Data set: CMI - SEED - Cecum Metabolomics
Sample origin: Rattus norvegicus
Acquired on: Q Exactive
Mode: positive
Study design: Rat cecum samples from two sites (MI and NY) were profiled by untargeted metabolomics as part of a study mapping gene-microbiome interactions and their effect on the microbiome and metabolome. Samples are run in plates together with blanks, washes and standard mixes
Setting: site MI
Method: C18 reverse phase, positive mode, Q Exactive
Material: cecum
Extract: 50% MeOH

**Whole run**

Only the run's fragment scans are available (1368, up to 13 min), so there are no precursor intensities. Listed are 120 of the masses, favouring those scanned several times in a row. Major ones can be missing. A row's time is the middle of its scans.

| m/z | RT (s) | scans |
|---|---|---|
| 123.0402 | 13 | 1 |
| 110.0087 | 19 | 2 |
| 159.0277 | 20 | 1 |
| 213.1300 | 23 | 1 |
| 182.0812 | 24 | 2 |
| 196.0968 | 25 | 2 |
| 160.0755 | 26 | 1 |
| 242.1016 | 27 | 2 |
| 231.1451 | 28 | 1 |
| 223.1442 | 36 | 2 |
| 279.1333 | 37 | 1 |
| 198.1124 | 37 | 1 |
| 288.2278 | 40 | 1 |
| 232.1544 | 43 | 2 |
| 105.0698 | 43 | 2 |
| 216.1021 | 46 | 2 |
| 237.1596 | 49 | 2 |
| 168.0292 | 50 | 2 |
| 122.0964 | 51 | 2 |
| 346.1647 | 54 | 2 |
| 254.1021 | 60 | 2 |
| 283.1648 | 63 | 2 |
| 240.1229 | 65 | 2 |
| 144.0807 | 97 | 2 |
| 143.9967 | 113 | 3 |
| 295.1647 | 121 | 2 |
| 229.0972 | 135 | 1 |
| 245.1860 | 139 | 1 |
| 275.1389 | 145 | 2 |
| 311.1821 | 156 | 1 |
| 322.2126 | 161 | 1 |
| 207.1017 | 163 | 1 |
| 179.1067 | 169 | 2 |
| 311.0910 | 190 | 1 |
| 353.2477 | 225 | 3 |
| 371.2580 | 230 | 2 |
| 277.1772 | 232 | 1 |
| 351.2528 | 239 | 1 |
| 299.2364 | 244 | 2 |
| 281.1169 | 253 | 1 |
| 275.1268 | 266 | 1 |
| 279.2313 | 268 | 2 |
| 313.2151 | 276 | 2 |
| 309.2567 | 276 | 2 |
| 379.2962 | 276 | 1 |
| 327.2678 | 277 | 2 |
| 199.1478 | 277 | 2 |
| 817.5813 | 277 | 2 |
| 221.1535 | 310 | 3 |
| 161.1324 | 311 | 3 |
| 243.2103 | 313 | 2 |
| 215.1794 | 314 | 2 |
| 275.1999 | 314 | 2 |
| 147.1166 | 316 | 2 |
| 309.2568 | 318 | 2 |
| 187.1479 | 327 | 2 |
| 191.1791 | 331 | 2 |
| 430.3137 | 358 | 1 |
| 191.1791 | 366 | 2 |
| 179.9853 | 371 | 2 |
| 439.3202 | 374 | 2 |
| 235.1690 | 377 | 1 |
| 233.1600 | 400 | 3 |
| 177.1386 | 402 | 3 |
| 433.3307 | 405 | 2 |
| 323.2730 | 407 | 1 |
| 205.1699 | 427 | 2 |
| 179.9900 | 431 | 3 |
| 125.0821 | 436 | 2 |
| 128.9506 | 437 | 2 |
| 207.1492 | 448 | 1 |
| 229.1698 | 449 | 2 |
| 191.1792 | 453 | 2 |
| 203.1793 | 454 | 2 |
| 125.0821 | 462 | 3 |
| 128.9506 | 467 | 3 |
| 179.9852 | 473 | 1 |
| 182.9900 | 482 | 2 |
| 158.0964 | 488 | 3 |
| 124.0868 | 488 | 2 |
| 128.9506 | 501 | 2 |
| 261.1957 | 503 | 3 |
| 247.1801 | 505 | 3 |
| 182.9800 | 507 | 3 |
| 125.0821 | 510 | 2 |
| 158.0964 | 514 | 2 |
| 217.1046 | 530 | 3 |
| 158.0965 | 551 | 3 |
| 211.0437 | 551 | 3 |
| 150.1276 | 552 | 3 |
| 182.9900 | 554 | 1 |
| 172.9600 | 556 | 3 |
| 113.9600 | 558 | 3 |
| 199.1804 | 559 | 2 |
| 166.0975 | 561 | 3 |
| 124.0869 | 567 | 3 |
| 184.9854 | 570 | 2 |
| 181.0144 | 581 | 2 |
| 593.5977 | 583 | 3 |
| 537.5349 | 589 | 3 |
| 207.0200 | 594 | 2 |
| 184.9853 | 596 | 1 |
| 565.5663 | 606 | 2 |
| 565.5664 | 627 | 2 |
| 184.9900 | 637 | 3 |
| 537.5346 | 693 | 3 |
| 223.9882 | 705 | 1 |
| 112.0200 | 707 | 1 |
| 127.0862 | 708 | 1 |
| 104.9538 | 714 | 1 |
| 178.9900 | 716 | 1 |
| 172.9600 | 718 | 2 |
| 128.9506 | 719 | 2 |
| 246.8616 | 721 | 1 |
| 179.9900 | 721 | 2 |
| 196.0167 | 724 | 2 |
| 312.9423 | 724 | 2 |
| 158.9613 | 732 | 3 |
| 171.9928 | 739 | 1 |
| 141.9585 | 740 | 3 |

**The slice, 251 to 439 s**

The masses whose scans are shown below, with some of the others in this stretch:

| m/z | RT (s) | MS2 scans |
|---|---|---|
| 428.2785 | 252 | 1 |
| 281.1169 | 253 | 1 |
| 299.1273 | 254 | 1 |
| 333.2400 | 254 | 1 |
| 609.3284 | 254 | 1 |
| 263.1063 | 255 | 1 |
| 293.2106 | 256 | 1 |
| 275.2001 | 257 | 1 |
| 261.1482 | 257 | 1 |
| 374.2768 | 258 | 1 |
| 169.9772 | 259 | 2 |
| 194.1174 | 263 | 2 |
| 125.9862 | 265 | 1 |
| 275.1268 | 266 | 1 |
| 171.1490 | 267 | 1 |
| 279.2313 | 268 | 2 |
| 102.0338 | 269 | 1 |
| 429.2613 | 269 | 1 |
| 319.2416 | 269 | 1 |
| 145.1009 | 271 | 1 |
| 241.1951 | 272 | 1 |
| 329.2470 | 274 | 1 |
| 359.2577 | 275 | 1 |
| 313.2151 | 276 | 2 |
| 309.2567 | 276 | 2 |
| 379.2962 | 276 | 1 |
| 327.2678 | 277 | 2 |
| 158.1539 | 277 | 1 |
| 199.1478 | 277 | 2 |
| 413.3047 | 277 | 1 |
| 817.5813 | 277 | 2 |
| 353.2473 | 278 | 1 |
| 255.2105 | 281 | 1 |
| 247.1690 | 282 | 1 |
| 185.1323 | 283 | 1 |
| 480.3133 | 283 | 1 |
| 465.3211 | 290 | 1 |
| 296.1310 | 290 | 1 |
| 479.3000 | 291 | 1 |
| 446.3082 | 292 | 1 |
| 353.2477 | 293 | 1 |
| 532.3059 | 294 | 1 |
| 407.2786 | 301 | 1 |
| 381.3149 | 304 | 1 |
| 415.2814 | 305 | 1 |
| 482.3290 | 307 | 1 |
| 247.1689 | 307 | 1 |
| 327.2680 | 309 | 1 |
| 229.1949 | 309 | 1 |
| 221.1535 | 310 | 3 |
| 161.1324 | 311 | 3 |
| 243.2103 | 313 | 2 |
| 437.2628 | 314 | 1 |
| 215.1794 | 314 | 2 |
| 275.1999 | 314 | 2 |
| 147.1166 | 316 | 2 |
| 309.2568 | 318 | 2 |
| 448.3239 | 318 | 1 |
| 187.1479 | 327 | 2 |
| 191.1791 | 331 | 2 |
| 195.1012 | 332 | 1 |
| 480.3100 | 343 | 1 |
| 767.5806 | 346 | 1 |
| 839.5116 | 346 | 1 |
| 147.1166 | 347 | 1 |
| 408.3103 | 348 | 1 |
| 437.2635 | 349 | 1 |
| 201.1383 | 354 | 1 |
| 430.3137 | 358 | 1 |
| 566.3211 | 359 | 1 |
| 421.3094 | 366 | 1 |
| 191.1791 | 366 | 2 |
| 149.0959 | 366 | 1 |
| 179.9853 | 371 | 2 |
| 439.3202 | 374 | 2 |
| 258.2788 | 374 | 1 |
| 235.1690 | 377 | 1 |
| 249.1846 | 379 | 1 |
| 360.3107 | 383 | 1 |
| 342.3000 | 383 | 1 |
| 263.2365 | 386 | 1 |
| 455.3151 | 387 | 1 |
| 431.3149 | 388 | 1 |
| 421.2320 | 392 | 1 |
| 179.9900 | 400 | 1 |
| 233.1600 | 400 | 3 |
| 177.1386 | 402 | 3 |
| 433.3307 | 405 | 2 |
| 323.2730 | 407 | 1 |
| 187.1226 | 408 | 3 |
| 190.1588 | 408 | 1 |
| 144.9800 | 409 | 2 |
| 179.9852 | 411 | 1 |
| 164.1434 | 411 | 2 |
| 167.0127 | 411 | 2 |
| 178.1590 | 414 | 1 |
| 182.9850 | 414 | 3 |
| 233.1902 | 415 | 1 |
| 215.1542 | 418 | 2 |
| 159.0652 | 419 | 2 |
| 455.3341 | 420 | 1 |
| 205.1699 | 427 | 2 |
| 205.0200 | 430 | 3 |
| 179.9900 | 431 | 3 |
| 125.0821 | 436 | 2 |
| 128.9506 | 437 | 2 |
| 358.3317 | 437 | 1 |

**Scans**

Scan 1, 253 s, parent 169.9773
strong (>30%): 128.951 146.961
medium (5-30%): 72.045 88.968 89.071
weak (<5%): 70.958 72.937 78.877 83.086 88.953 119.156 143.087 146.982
Reads as inorganic or metal-containing ion.

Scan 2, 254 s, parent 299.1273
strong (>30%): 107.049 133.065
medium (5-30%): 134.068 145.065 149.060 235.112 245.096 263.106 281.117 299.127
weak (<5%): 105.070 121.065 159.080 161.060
Enterolactone, C18H18O4, [M+H]+, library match (level 2). SMILES O=C1OCC(Cc2cccc(O)c2)C1Cc1cccc(O)c1 No standard was run, so an isomer is possible. Belongs to Lignans, neolignans and related compounds > Furanoid lignans.
Fragment ions:
  299.127: C18H19O4+ precursor
  281.117: C18H17O3+ loss of H2O
  263.106: C18H15O2+ loss of 2 H2O
  245.096: C18H13O+ loss of 3 H2O
  235.112: C17H15O+ loss of CH2O2 + H2O
  161.060: C10H9O2+
  159.080: C11H11O+
  149.060: C9H9O2+
  145.065: C10H9O+
  133.065: C9H9O+
  121.065: C8H9O+
  107.049: C7H7O+
  105.070: C8H9+

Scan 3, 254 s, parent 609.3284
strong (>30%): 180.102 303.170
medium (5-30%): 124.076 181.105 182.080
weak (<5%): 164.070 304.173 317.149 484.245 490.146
Likely formula C33H44N4O7 ([M+H]+, ion C33H45N4O7+). Likely class: Tetrapyrroles and derivatives.
Fragment ions:
  303.170: C17H23N2O3+
  182.080: C9H12NO3+
  180.102: C10H14NO2+
  124.076: C7H10NO+

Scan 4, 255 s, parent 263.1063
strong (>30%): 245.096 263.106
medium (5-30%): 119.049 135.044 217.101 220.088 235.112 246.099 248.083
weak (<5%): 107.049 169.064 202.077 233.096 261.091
Elutes with scan 2, and together they fit one molecule, C18H18O4, as [M+H]+ there and [M+H-2H2O]+ here. So this ion is probably C18H15O2+.
Fragment ions:
  263.106: C18H15O2+ precursor
  248.083: C17H12O2+•
  245.096: C18H13O+ loss of H2O
  235.112: C17H15O+ loss of CO
  233.096: C17H13O+ loss of CH2O
  220.088: C16H12O+•
  217.101: C17H13+ loss of CH2O2
  169.064: C12H9O+ loss of C6H6O
  135.044: C8H7O2+
  119.049: C8H7O+
  107.049: C7H7O+

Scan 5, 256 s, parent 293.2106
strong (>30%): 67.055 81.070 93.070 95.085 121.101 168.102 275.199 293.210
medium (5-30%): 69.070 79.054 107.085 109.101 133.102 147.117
Ion formula C18H29O3+; adduct and structure open. Likely class: Fatty Acyls.
Fragment ions:
  293.210: C18H29O3+ precursor
  275.199: C18H27O2+ loss of H2O
  147.117: C11H15+
  133.102: C10H13+
  121.101: C9H13+
  109.101: C8H13+
  107.085: C8H11+
  95.085: C7H11+
  93.070: C7H9+
  81.070: C6H9+
  79.054: C6H7+
  69.070: C5H9+
  67.055: C5H7+

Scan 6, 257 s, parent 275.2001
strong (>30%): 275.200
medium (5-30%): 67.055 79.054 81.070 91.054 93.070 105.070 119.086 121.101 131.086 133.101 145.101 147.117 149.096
Ion formula C18H27O2+; adduct and structure open. Likely class: Fatty Acyls.
Fragment ions:
  275.200: C18H27O2+ precursor
  149.096: C10H13O+
  147.117: C11H15+
  145.101: C11H13+
  133.101: C10H13+
  131.086: C10H11+
  121.101: C9H13+
  119.086: C9H11+
  105.070: C8H9+
  93.070: C7H9+
  91.054: C7H7+
  81.070: C6H9+
  79.054: C6H7+
  67.055: C5H7+

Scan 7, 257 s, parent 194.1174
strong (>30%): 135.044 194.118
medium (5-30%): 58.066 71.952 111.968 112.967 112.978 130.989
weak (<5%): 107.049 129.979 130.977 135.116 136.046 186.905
Likely formula C11H16NO2 ([M]+, ion C11H16NO2+).
Fragment ions:
  194.118: C11H16NO2+ precursor
  135.044: C8H7O2+ loss of C3H9N
  107.049: C7H7O+ loss of C4H9NO
  58.066: C3H8N+
Possible structures for C11H16NO2 [M]+ (probability):
  (4-carboxyphenyl)methyl-trimethylazanium, C[N+](C)(C)Cc1ccc(C(=O)O)cc1 (0.48)
  (3-carboxyphenyl)methyl-trimethylazanium, C[N+](C)(C)Cc1cccc(C(=O)O)c1 (0.03)
  something else (0.49)

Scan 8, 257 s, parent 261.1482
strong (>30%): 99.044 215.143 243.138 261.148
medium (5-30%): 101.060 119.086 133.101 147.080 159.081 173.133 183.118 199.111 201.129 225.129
Likely formula C16H20O3 ([M+H]+, ion C16H21O3+).
Fragment ions:
  261.148: C16H21O3+ precursor
  243.138: C16H19O2+ loss of H2O
  215.143: C15H19O+ loss of CH2O2
  199.111: C14H15O+ loss of C2H6O2
  183.118: C14H15+ loss of C2H6O3
  173.133: C13H17+ loss of C3H4O3
  159.081: C11H11O+
  147.080: C10H11O+
  133.101: C10H13+
  119.086: C9H11+
  101.060: C5H9O2+
  99.044: C5H7O2+
Possible structures (probability):
  CC(O)C=CC1C=CC(=O)C1=CCCCCCC(=O)O as [M+H-H2O]+ (0.07)
  CC=CCC1C=CC(=O)C1=CCC1CCCC(=O)O1 as [M+H]+ (0.05)
  something else (0.88)

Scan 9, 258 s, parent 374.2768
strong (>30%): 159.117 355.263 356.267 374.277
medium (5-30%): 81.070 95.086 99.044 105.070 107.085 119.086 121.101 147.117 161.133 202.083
Ion formula C24H37O3+; adduct and structure open. The selected precursor is its M+1 isotope peak.

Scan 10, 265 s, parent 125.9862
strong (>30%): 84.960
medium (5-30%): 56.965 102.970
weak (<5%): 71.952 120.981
Reads as calcium adduct ion (CaC3H4NO2+).

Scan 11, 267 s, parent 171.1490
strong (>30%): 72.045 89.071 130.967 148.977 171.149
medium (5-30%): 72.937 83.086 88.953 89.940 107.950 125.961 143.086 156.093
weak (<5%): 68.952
Best ion formula, uncertain: C9H19N2O+.

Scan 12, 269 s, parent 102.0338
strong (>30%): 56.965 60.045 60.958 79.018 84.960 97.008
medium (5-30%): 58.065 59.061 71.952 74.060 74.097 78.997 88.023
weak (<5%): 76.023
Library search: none. No confident formula.

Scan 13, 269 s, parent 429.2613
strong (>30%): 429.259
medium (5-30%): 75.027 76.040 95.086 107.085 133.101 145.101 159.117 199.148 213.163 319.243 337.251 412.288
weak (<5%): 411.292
Best ion formula, uncertain: C24H38NaO5+. This scan alone may not settle the call.
Fragment ions:
  429.259: C24H38NaO5+ precursor
  337.251: C24H33O+
  213.163: C16H21+
  199.148: C15H19+
  159.117: C12H15+
  145.101: C11H13+
  133.101: C10H13+
  107.085: C8H11+
  95.086: C7H11+

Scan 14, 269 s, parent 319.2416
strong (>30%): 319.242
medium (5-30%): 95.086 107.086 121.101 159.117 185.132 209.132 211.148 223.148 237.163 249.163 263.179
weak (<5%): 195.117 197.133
Best ion formula, uncertain: C24H31+.
Fragment ions:
  319.242: C24H31+ precursor
  263.179: C20H23+ loss of C4H8
  249.163: C19H21+ loss of C5H10
  237.163: C18H21+ loss of C6H10
  223.148: C17H19+ loss of C7H12
  211.148: C16H19+
  209.132: C16H17+
  197.133: C15H17+
  195.117: C15H15+
  185.132: C14H17+
  159.117: C12H15+
  121.101: C9H13+
  107.086: C8H11+
  95.086: C7H11+

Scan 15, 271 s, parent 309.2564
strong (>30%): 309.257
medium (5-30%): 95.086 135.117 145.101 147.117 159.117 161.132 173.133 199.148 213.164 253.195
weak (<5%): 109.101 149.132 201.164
Best ion formula, uncertain: C23H33+. Another ion of the same compound would help confirm this.
Fragment ions:
  309.257: C23H33+ precursor
  253.195: C19H25+ loss of C4H8
  213.164: C16H21+ loss of C7H12
  201.164: C15H21+
  199.148: C15H19+
  173.133: C13H17+
  161.132: C12H17+
  159.117: C12H15+
  149.132: C11H17+
  147.117: C11H15+
  145.101: C11H13+
  135.117: C10H15+
  109.101: C8H13+
  95.086: C7H11+

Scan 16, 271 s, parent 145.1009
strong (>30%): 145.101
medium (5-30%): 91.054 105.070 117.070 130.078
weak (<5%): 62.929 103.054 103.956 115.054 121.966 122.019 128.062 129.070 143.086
Ion formula C11H13+; adduct and structure open.
Fragment ions:
  145.101: C11H13+ precursor
  130.078: C10H10+•
  129.070: C10H9+ loss of CH4
  117.070: C9H9+ loss of C2H4
  115.054: C9H7+ loss of C2H6
  105.070: C8H9+ loss of C3H4
  103.054: C8H7+ loss of C3H6
  91.054: C7H7+ loss of C4H6

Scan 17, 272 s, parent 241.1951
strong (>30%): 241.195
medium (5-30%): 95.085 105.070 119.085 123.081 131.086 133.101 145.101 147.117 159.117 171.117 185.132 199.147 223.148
Likely formula C18H28O2 ([M+H-2H2O]+, ion C18H25+).
Fragment ions:
  241.195: C18H25+ precursor
  199.147: C15H19+ loss of C3H6
  185.132: C14H17+ loss of C4H8
  171.117: C13H15+ loss of C5H10
  159.117: C12H15+ loss of C6H10
  147.117: C11H15+ loss of C7H10
  145.101: C11H13+ loss of C7H12
  133.101: C10H13+
  131.086: C10H11+
  119.085: C9H11+
  105.070: C8H9+
  95.085: C7H11+
Possible structures (probability):
  19 norandrosterone, CC12CCC3C4CCC(O)CC4CCC3C1CCC2=O as [M+H-2H2O]+ (0.26)
  CC1=C2CCC3C4=C(CCC3C2CC1)CC(O)CC4 as [M+H-H2O]+ (0.08)
  CC12CCC3C4=C(CCCC4)CCC3C1CCC2=O as [M+H-H2O]+ (0.03)
  something else (0.63)

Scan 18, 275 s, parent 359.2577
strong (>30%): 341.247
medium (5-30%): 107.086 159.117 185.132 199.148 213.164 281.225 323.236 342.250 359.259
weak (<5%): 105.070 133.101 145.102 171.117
Ion formula C23H35O3+; adduct and structure open. Likely class: Steroids and steroid derivatives.
Fragment ions:
  359.259: C23H35O3+ precursor
  341.247: C23H33O2+ loss of H2O
  323.236: C23H31O+ loss of 2 H2O
  213.164: C16H21+
  199.148: C15H19+
  185.132: C14H17+
  171.117: C13H15+
  159.117: C12H15+
  145.102: C11H13+
  133.101: C10H13+
  107.086: C8H11+
  105.070: C8H9+

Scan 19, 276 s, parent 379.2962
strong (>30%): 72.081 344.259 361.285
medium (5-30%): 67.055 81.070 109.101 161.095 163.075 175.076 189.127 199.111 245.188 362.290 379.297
Likely formula C22H38N2O3 ([M+H]+, ion C22H39N2O3+).
Fragment ions:
  379.297: C22H39N2O3+ precursor
  361.285: C22H37N2O2+ loss of H2O
  344.259: C22H34NO2+ loss of H2O + NH3
  199.111: C14H15O+
  189.127: C13H17O+
  175.076: C11H11O2+
  163.075: C10H11O2+
  161.095: C11H13O+
  109.101: C8H13+
  81.070: C6H9+
  72.081: C4H10N+
  67.055: C5H7+

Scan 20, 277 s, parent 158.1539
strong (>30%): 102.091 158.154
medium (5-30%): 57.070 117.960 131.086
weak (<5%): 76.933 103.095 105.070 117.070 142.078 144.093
Likely formula C9H19NO ([M+H]+, ion C9H20NO+). This scan alone may not settle the call.
Fragment ions:
  158.154: C9H20NO+ precursor
  102.091: C5H12NO+ loss of C4H8
  57.070: C4H9+

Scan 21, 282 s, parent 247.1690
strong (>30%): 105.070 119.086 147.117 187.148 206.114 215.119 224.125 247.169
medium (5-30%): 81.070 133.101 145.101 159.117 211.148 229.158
Ion formula C16H23O2+; adduct and structure open.
Fragment ions:
  247.169: C16H23O2+ precursor
  229.158: C16H21O+ loss of H2O
  211.148: C16H19+ loss of 2 H2O
  187.148: C14H19+ loss of C2H4O2
  159.117: C12H15+ loss of C4H8O2
  147.117: C11H15+
  145.101: C11H13+
  133.101: C10H13+
  119.086: C9H11+
  105.070: C8H9+
  81.070: C6H9+

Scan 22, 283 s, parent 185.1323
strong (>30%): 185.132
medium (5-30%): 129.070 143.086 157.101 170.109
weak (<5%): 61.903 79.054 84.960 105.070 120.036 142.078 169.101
Ion formula C14H17+; adduct and structure open.
Fragment ions:
  185.132: C14H17+ precursor
  170.109: C13H14+•
  169.101: C13H13+ loss of CH4
  157.101: C12H13+ loss of C2H4
  143.086: C11H11+ loss of C3H6
  129.070: C10H9+ loss of C4H8
  105.070: C8H9+ loss of C6H8

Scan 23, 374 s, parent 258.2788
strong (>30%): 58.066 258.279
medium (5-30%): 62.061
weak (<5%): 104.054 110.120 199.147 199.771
Ion formula C16H36NO+; adduct and structure open.
Fragment ions:
  258.279: C16H36NO+ precursor
  62.061: C2H8NO+
  58.066: C3H8N+

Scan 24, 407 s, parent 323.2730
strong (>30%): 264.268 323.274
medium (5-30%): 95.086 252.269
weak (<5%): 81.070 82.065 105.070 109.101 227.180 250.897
Ion formula C24H35+; adduct and structure open. This scan alone may not settle the call. Much of the strong signal is not assigned to this ion.

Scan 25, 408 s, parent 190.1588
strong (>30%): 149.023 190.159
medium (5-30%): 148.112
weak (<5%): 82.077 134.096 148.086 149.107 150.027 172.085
Ion formula C13H20N+; adduct and structure open. This scan alone may not settle the call.

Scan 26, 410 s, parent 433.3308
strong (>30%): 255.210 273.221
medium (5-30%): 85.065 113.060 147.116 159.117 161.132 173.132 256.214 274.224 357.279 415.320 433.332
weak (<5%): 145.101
[M+H]+ of C27H44O4; a weak lead is Barbourgenin, CC1C2C(CC3C4CCC5CC(O)CCC5(C)C4CCC32C)OC12CCC(CO)CO2 or something close to it.
Fragment ions:
  433.332: C27H45O4+ precursor
  415.320: C27H43O3+ loss of H2O
  357.279: C24H37O2+ loss of C3H8O2
  273.221: C19H29O+
  255.210: C19H27+
  173.132: C13H17+
  161.132: C12H17+
  159.117: C12H15+
  147.116: C11H15+
  113.060: C6H9O2+
  85.065: C5H9O+

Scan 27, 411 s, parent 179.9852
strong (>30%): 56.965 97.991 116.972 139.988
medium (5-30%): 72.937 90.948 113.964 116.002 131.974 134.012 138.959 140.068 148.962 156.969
Reads as inorganic or metal-containing ion.

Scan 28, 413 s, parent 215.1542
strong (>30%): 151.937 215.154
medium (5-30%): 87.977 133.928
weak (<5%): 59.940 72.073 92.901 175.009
Reads as inorganic or metal-containing ion.

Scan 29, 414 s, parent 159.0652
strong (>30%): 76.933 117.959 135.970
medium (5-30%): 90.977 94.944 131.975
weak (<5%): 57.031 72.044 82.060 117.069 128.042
Reads as inorganic or metal-containing ion.

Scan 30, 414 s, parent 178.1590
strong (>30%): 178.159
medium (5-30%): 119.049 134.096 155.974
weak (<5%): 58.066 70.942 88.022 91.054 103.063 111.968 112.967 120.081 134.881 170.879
Best ion formula, uncertain: C12H20N+.

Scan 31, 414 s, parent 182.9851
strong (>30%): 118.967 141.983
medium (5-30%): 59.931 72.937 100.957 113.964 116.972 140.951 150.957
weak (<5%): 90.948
Reads as inorganic or metal-containing ion.

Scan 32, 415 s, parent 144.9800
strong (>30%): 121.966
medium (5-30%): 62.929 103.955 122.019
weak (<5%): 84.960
Reads as inorganic or metal-containing ion.

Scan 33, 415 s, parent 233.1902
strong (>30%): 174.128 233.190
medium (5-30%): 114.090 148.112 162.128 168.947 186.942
Best ion formula, uncertain: C16H25O+. This scan alone may not settle the call.

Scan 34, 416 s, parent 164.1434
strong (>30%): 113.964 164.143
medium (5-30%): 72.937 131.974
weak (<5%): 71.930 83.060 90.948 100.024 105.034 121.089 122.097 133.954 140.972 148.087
Reads as inorganic or metal-containing ion.

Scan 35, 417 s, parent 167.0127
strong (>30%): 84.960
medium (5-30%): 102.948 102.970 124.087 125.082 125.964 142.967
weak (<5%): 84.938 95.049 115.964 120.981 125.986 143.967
Reads as inorganic or metal-containing ion.

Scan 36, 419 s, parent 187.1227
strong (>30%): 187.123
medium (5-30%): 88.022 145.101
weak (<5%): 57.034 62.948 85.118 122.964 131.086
Likely formula C12H14N2 ([M+H]+, ion C12H15N2+). This scan alone may not settle the call.
Fragment ions:
  187.123: C12H15N2+ precursor
  145.101: C11H13+ loss of CH2N2
  131.086: C10H11+ loss of C2H4N2

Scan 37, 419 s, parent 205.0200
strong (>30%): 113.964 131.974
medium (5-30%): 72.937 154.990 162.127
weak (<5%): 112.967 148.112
Reads as inorganic or metal-containing ion.

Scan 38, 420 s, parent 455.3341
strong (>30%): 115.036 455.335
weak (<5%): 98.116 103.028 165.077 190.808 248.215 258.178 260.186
Best ion formula, uncertain: C24H48NaO6+.
Fragment ions:
  455.335: C24H48NaO6+ precursor
  115.036: C3H8NaO3+

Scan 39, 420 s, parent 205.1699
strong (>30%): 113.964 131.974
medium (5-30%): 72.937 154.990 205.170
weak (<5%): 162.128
Best ion formula, uncertain: C13H21N2+. The call may need more than this one scan. Much of the strong signal is not assigned to this ion.

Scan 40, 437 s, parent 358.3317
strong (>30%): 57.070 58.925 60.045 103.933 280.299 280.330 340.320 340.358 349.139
Ion formula C21H44NO3+; adduct and structure open.
Fragment ions:
  340.320: C21H42NO2+ loss of H2O
  280.299: C19H38N+ loss of C2H6O3
  60.045: C2H6NO+
  57.070: C4H9+
Possible structures for C21H43NO3 [M+H]+ (probability):
  N-[(3S,4R)-1,4-dihydroxynonadecan-3-yl]acetamide, CCCCCCCCCCCCCCCC(O)C(CCO)NC(C)=O (0.11)
  3-hydroxy-2-(octadecylamino)propanoic acid, CCCCCCCCCCCCCCCCCCNC(CO)C(=O)O (0.04)
  something else (0.85)

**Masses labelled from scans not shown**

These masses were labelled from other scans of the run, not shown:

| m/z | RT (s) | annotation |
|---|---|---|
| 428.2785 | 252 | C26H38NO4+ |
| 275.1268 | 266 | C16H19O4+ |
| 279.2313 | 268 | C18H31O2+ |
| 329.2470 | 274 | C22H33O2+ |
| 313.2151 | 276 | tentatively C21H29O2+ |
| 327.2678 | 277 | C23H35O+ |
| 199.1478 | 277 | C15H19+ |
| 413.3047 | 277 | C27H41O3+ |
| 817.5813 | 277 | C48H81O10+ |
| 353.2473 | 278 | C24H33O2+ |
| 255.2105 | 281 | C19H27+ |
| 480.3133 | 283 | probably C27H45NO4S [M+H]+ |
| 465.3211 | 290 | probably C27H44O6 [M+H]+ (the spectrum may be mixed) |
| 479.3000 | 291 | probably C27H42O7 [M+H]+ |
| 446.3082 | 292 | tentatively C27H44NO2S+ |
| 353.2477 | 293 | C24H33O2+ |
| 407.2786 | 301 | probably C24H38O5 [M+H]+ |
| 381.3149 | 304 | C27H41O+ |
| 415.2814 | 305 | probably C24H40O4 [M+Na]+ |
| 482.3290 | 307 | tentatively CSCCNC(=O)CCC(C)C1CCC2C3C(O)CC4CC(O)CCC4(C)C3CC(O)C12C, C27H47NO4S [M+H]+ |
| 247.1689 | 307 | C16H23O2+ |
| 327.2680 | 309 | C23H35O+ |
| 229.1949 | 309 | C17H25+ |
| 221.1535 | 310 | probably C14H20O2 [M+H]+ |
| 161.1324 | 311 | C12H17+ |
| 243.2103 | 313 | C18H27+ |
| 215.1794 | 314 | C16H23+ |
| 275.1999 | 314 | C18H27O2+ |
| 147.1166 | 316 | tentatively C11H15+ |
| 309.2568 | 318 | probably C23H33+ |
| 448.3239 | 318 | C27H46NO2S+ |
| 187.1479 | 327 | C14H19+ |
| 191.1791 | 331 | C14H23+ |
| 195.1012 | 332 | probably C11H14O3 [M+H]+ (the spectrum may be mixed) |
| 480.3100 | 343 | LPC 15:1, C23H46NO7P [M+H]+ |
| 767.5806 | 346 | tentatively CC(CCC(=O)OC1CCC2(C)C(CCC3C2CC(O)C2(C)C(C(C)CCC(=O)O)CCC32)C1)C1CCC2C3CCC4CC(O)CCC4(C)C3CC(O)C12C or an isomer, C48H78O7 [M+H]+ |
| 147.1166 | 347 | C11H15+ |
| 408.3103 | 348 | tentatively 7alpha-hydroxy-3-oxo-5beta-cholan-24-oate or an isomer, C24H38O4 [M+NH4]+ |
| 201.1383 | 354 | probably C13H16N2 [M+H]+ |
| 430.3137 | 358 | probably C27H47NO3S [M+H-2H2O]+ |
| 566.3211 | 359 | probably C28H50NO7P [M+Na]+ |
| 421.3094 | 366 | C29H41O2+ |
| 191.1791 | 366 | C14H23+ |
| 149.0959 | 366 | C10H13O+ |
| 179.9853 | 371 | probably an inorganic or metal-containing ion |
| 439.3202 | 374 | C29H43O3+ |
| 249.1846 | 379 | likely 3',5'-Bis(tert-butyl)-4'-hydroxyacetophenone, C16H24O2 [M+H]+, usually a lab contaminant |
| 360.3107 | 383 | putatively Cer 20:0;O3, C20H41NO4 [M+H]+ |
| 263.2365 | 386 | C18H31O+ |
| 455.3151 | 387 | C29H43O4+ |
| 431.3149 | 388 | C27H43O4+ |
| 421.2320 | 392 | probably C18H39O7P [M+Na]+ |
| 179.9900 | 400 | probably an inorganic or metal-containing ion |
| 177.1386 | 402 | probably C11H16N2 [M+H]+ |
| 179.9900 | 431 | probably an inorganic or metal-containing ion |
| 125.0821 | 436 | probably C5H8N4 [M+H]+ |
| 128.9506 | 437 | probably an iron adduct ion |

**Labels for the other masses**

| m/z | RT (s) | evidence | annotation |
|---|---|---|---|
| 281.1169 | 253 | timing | probably [M+H-H2O]+ of the molecule that gives 299.1273 (putatively Enterolactone) |
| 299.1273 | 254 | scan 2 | putatively Enterolactone, C18H18O4 [M+H]+ |
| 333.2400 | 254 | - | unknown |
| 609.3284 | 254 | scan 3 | probably C33H44N4O7 [M+H]+ |
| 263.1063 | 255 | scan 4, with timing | probably [M+H-2H2O]+ of the molecule that gives 299.1273 (putatively Enterolactone) |
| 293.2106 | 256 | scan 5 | C18H29O3+ |
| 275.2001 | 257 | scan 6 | C18H27O2+ |
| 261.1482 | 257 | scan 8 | probably C16H20O3 [M+H]+ |
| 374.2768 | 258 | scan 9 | perhaps an isotope peak of C24H37O3+ |
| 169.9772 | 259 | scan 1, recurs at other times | probably an inorganic or metal-containing ion (perhaps background, or a peak's tail) |
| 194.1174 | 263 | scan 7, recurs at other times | probably C11H16NO2 [M]+ (perhaps background, or a peak's tail) |
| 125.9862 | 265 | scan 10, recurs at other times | probably a calcium adduct ion (perhaps background, or a peak's tail) |
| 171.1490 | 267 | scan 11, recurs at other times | tentatively C9H19N2O+ (perhaps background, or a peak's tail) |
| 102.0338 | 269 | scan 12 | unknown |
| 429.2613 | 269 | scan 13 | tentatively C24H38NaO5+ |
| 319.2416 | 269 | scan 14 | tentatively C24H31+ |
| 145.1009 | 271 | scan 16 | C11H13+ |
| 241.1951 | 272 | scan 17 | probably C18H28O2 [M+H-2H2O]+ |
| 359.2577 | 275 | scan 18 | C23H35O3+ |
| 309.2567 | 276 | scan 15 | tentatively C23H33+ |
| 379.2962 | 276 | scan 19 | probably C22H38N2O3 [M+H]+ |
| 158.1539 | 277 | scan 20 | probably C9H19NO [M+H]+ |
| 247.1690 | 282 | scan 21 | C16H23O2+ |
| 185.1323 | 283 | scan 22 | C14H17+ |
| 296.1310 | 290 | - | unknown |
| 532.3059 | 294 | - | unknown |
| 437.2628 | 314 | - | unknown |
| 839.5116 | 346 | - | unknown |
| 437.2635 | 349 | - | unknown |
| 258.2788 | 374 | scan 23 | C16H36NO+ |
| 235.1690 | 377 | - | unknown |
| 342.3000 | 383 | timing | probably [M+H-H2O]+ of the molecule that gives 360.3107 (putatively Cer 20:0;O3) |
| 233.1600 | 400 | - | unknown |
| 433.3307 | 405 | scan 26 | tentatively Barbourgenin or an isomer, C27H44O4 [M+H]+ |
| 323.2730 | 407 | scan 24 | probably C24H35+ (the spectrum may be mixed) |
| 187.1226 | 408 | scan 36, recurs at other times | probably C12H14N2 [M+H]+ (perhaps background, or a peak's tail) |
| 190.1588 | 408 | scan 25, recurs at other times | probably C13H20N+ (perhaps background, or a peak's tail) |
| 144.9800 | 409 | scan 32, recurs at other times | probably an inorganic or metal-containing ion (perhaps background, or a peak's tail) |
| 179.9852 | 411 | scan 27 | probably an inorganic or metal-containing ion |
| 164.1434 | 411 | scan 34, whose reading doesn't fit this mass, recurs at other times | unknown (perhaps background, or a peak's tail) |
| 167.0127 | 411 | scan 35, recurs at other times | probably an inorganic or metal-containing ion (perhaps background, or a peak's tail) |
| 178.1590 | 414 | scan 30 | tentatively C12H20N+ |
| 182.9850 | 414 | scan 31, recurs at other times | probably an inorganic or metal-containing ion (perhaps background, or a peak's tail) |
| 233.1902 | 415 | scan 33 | tentatively C16H25O+ |
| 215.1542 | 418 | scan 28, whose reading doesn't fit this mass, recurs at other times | unknown (perhaps background, or a peak's tail) |
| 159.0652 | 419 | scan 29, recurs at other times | probably an inorganic or metal-containing ion (perhaps background, or a peak's tail) |
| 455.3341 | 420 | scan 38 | tentatively C24H48NaO6+ |
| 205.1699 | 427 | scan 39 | tentatively C13H21N2+ (the spectrum may be mixed) |
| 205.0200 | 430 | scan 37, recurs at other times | probably an inorganic or metal-containing ion (perhaps background, or a peak's tail) |
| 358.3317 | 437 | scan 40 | C21H44NO3+ |

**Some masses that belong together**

- At 254 s, 3 masses probably come from one molecule, putatively Enterolactone (C18H18O4): 299.1273 [M+H]+, 281.1169 [M+H-H2O]+ and 263.1063 [M+H-2H2O]+.
- At 383 s, 2 masses probably come from one molecule, putatively Cer 20:0;O3 (C20H41NO4): 360.3107 [M+H]+ and 342.3000 [M+H-H2O]+.